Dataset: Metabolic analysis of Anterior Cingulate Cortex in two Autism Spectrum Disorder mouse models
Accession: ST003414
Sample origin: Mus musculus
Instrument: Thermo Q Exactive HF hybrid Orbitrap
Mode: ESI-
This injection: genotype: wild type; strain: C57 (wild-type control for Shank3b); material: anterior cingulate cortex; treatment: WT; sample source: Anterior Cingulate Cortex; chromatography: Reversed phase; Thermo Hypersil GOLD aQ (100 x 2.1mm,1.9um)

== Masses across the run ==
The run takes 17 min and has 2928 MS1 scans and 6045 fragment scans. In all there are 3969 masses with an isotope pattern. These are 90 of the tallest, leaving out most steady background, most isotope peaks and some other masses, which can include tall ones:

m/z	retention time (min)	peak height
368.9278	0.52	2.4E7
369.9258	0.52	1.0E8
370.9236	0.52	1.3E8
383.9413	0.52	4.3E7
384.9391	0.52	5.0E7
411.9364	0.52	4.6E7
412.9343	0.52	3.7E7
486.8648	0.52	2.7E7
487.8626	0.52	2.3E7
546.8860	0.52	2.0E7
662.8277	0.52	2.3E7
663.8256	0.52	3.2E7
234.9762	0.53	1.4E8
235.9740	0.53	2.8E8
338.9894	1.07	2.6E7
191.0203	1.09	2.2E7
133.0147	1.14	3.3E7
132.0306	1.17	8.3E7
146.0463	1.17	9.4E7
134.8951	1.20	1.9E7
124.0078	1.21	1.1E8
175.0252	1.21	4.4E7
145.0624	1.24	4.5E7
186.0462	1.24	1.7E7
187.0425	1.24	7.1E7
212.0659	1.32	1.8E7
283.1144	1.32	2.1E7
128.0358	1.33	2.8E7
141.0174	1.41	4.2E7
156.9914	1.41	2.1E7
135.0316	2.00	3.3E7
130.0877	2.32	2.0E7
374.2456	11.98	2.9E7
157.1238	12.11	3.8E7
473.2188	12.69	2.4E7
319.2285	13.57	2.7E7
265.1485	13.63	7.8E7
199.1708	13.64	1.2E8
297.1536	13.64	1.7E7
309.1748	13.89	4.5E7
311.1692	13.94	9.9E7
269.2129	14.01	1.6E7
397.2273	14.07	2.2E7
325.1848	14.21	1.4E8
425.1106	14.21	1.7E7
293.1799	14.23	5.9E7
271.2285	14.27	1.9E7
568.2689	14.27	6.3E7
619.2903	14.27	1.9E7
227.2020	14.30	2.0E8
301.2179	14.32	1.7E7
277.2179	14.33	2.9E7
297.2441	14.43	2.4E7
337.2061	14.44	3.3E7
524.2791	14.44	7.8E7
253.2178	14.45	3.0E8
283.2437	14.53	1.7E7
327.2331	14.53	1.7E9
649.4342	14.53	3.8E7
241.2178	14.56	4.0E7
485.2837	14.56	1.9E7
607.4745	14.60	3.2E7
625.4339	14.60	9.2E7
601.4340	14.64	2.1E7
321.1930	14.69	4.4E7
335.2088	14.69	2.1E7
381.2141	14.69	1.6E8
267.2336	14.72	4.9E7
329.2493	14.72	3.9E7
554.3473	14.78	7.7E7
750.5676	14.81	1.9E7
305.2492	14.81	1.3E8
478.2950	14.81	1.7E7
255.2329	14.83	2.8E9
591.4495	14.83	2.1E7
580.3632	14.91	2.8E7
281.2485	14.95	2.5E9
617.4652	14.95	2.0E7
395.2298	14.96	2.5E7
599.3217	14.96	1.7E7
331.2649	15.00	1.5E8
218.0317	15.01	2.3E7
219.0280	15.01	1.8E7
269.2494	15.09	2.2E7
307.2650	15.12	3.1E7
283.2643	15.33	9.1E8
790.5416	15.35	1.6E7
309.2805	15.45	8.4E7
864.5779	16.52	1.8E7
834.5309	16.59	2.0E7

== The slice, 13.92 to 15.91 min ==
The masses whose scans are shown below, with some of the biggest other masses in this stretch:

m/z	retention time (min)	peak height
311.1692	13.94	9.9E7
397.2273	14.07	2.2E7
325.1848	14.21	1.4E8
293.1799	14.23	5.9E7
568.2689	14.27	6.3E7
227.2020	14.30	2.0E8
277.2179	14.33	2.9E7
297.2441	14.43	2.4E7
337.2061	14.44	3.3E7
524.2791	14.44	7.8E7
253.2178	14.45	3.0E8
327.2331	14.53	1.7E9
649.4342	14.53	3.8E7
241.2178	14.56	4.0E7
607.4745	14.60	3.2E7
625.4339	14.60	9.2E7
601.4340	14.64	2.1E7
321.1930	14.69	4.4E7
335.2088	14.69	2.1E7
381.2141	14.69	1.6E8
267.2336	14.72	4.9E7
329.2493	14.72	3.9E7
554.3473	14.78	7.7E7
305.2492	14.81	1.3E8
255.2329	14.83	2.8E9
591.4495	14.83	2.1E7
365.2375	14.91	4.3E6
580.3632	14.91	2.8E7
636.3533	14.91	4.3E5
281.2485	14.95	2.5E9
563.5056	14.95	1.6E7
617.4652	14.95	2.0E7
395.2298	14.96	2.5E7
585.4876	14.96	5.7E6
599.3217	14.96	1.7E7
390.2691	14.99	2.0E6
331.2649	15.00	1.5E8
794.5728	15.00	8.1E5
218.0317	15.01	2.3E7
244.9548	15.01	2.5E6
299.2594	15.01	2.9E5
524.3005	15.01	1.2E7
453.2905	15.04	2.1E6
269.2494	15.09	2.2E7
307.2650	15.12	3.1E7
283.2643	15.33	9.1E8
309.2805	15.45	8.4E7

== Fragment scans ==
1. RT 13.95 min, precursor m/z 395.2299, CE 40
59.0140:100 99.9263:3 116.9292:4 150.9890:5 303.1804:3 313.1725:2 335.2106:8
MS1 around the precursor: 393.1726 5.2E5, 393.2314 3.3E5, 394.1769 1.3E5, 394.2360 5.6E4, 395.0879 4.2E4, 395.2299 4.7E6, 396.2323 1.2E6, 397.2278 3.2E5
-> Candidate ion formulas, none certain: C18H35O9-, score 0.79. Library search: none.

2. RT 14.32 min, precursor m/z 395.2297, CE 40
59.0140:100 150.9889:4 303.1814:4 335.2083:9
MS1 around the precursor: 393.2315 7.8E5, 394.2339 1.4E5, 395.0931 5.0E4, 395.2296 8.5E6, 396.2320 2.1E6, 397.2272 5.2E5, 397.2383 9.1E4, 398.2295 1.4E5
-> Formula only (level 4): ion C18H35O9-; adduct uncertain.
Peak formulas, by exact mass:
335.2083 C16H31O7- (loss of C2H4O2)
303.1814 C15H27O6- (loss of C3H8O3)
59.0140 C2H3O2-

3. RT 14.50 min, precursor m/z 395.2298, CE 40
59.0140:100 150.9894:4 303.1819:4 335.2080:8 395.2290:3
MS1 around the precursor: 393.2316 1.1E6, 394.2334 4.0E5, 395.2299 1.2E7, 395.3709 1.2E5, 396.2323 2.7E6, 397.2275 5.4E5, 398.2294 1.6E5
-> Precursor ion composition C18H35O9-; no structure assigned.
Peak formulas, by exact mass:
395.2290 C18H35O9- precursor
335.2080 C16H31O7- (loss of C2H4O2)
59.0140 C2H3O2-

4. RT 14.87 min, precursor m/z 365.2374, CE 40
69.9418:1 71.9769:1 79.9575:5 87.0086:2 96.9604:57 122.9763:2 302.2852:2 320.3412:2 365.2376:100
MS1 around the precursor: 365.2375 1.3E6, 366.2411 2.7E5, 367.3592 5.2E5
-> C18H37O5S-; most likely C18H38O5S as [M-H]-. No structure assigned.
Chance of each structure for C18H38O5S [M-H]-:
2-hexadecoxyethyl hydrogen sulfate, CCCCCCCCCCCCCCCCOCCOS(=O)(=O)O (48%)
none of these (52%)
Peak formulas, by exact mass:
365.2376 C18H37O5S- precursor
122.9763 C2H3O4S-
96.9604 HO4S-

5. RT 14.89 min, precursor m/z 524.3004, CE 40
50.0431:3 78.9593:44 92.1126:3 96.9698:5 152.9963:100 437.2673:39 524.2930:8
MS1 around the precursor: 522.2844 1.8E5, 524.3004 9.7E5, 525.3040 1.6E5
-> The ion is C24H47NO9P-. Likely class: Glycerophospholipids.
Peak formulas, by exact mass:
437.2673 C21H42O7P- (loss of C3H5NO2)
152.9963 C3H6O5P-
96.9698 H2O4P-
78.9593 O3P-

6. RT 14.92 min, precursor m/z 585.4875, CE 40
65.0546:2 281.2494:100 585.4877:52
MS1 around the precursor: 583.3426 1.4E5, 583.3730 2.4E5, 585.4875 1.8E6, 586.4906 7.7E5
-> The ion is C36H66NaO4-. This ion alone may not settle the call.
Peak formulas, by exact mass:
585.4877 C36H66NaO4- precursor
281.2494 C18H33O2-

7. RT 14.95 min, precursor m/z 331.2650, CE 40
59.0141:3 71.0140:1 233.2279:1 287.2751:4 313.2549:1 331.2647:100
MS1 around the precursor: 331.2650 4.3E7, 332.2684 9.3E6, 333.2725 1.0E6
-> The ion is C22H35O2-. Likely class: Fatty Acyls. Possibly formed in the source.
Peak formulas, by exact mass:
331.2647 C22H35O2- precursor
313.2549 C22H33O- (loss of H2O)
287.2751 C21H35- (loss of CO2)
233.2279 C17H29- (loss of C5H6O2)
71.0140 C3H3O2-
59.0141 C2H3O2-

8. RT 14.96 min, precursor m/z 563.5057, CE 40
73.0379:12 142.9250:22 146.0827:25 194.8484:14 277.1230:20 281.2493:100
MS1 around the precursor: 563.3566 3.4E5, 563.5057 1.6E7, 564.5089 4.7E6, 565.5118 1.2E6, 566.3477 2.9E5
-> The ion is C36H67O4-. Likely class: Fatty Acyls.
Peak formulas, by exact mass:
281.2493 C18H33O2-

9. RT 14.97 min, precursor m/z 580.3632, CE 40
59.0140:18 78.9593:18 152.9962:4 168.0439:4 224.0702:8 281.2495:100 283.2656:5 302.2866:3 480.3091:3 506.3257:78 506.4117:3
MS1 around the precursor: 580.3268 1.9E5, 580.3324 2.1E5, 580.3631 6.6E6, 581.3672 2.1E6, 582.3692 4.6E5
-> The ion is C28H55NO9P-. Likely class: Glycerophospholipids.
Peak formulas, by exact mass:
506.3257 C25H49NO7P- (loss of C3H6O2)
283.2656 C18H35O2-
281.2495 C18H33O2-
224.0702 C7H15NO5P-
168.0439 C4H11NO4P-
78.9593 O3P-
59.0140 C2H3O2-

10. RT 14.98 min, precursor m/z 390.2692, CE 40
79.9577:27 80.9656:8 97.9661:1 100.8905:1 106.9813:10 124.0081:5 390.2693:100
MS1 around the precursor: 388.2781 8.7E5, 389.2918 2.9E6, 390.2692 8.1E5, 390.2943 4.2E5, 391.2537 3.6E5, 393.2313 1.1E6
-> [M-H]- of C20H41NO4S; a weak lead is Tau-C18:0, CCCCCCCCCCCCCCCCCC(=O)NCCS(=O)(=O)O or something close to it. Likely class: Fatty Acyls.
Peak formulas, by exact mass:
390.2693 C20H40NO4S- precursor
124.0081 C2H6NO3S-
106.9813 C2H3O3S-
80.9656 HO3S-

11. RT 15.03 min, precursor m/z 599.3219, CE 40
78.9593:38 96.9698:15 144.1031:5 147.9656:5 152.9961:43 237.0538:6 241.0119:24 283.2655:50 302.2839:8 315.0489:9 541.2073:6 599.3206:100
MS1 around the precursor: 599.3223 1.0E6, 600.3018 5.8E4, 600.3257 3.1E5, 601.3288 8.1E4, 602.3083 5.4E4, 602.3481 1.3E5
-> Fragments are those of a lysophosphatidylinositol. Mass fits LPI 18:0, C27H53O12P, as [M-H]-.
Peak formulas, by exact mass:
599.3206 C27H52O12P- precursor
315.0489 C9H16O10P-
283.2655 C18H35O2-
241.0119 C6H10O8P-
237.0538 C8H14O6P-
152.9961 C3H6O5P-
96.9698 H2O4P-
78.9593 O3P-

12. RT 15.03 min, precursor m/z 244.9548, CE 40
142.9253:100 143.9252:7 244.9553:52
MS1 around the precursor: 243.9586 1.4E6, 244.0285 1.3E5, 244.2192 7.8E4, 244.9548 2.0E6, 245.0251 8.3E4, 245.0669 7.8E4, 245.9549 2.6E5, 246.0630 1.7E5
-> Ion C5H5BrF3N2O-; neutral C5H6BrF3N2O, RDBE 2; structure open.
Peak formulas, by exact mass:
244.9553 C5H5BrF3N2O- precursor
142.9253 C3BrN2-

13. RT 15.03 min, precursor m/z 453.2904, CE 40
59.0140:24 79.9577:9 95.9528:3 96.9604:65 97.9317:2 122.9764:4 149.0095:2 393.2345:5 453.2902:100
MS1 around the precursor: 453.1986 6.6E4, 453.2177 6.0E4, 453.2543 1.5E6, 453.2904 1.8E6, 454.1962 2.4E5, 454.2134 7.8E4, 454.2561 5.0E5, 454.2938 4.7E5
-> C22H45O7S-; most likely C22H46O7S as [M-H]-. No structure assigned.
Chance of each structure for C22H46O7S [M-H]-:
2-[2-(2-hexadecoxyethoxy)ethoxy]ethyl hydrogen sulfate, CCCCCCCCCCCCCCCCOCCOCCOCCOS(=O)(=O)O (43%)
none of these (57%)
Peak formulas, by exact mass:
453.2902 C22H45O7S- precursor
122.9764 C2H3O4S-
96.9604 HO4S-
59.0140 C2H3O2-

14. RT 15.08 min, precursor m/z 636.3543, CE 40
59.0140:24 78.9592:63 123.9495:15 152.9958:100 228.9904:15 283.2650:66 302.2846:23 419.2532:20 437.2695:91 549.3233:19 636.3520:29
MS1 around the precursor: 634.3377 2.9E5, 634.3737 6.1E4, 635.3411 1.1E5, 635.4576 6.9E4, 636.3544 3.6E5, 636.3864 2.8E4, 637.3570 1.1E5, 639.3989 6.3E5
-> The ion is C30H55NO11P-. Likely class: Glycerophospholipids.
Peak formulas, by exact mass:
636.3520 C30H55NO11P- precursor
437.2695 C21H42O7P- (loss of C9H13NO4)
283.2650 C18H35O2-
228.9904 C8H6O6P-
152.9958 C3H6O5P-
78.9592 O3P-
59.0140 C2H3O2-

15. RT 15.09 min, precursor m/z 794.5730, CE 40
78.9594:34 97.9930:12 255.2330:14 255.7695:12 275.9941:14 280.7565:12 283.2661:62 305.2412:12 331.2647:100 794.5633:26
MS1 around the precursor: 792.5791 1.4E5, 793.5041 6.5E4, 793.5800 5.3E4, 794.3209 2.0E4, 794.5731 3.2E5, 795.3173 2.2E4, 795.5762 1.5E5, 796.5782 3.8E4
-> C45H81NO8P-; most likely C45H82NO8P as [M-H]-. No structure assigned. Likely class: Glycerophospholipids.
Peak formulas, by exact mass:
331.2647 C22H35O2-
255.2330 C16H31O2-
78.9594 O3P-

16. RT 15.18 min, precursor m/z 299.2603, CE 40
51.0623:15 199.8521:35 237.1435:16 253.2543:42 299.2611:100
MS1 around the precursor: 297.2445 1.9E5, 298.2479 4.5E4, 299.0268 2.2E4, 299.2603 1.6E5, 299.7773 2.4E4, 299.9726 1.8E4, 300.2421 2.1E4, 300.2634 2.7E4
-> The ion is C18H35O3-.

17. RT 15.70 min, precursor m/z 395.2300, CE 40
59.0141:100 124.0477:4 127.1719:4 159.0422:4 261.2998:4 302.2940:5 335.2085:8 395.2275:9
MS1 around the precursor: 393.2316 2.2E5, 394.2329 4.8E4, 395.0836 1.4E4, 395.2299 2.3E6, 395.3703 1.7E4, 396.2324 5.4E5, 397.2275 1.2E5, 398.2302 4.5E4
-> Candidate ion formulas, none certain: C18H35O9-, score 0.74. Assuming C18H35O9-: assigned ions: 335.2085 C16H31O7-, 59.0141 C2H3O2-. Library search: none.

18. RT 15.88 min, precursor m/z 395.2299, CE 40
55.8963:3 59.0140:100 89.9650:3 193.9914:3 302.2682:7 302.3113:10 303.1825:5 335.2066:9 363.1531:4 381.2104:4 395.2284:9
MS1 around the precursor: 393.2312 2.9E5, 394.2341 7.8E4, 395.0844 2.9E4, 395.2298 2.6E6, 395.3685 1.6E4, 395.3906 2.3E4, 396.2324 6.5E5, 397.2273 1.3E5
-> Candidate ion formulas, none certain: C18H35O9-, score 0.56. Assuming C18H35O9-: assigned ions: 303.1825 C15H27O6-, 59.0140 C2H3O2-. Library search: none.

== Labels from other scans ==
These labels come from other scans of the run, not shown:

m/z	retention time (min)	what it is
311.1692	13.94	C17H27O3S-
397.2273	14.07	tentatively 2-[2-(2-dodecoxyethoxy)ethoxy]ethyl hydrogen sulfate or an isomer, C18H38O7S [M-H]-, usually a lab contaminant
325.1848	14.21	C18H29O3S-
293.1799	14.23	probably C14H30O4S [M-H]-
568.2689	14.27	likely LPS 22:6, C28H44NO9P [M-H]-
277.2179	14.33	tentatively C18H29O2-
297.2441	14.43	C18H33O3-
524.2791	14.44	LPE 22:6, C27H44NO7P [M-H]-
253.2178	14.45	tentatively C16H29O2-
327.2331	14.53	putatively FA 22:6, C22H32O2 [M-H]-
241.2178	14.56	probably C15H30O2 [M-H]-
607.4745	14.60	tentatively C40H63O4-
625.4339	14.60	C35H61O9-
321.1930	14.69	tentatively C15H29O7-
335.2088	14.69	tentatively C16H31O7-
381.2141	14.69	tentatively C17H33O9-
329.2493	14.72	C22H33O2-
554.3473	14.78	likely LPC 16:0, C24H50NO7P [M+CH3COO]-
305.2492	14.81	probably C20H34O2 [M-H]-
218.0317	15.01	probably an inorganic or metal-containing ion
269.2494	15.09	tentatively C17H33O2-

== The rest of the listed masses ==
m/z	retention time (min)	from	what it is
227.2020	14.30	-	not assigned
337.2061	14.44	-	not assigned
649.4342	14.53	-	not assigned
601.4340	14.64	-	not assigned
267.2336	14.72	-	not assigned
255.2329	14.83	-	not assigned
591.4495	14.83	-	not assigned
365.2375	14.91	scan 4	probably C18H38O5S [M-H]-
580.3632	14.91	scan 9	C28H55NO9P-
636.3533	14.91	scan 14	C30H55NO11P-
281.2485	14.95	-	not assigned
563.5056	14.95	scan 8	C36H67O4-
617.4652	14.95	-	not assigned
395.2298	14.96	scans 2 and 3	C18H35O9-
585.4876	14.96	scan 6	probably C36H66NaO4-
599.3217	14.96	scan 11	LPI 18:0, C27H53O12P [M-H]-
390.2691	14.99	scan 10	tentatively Tau-C18:0 or an isomer, C20H41NO4S [M-H]-
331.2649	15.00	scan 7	C22H35O2-
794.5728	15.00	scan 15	probably C45H82NO8P [M-H]-
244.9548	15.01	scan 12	C5H5BrF3N2O-
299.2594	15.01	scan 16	probably C18H35O3-
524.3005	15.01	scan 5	C24H47NO9P-
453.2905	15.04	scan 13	probably C22H46O7S [M-H]-
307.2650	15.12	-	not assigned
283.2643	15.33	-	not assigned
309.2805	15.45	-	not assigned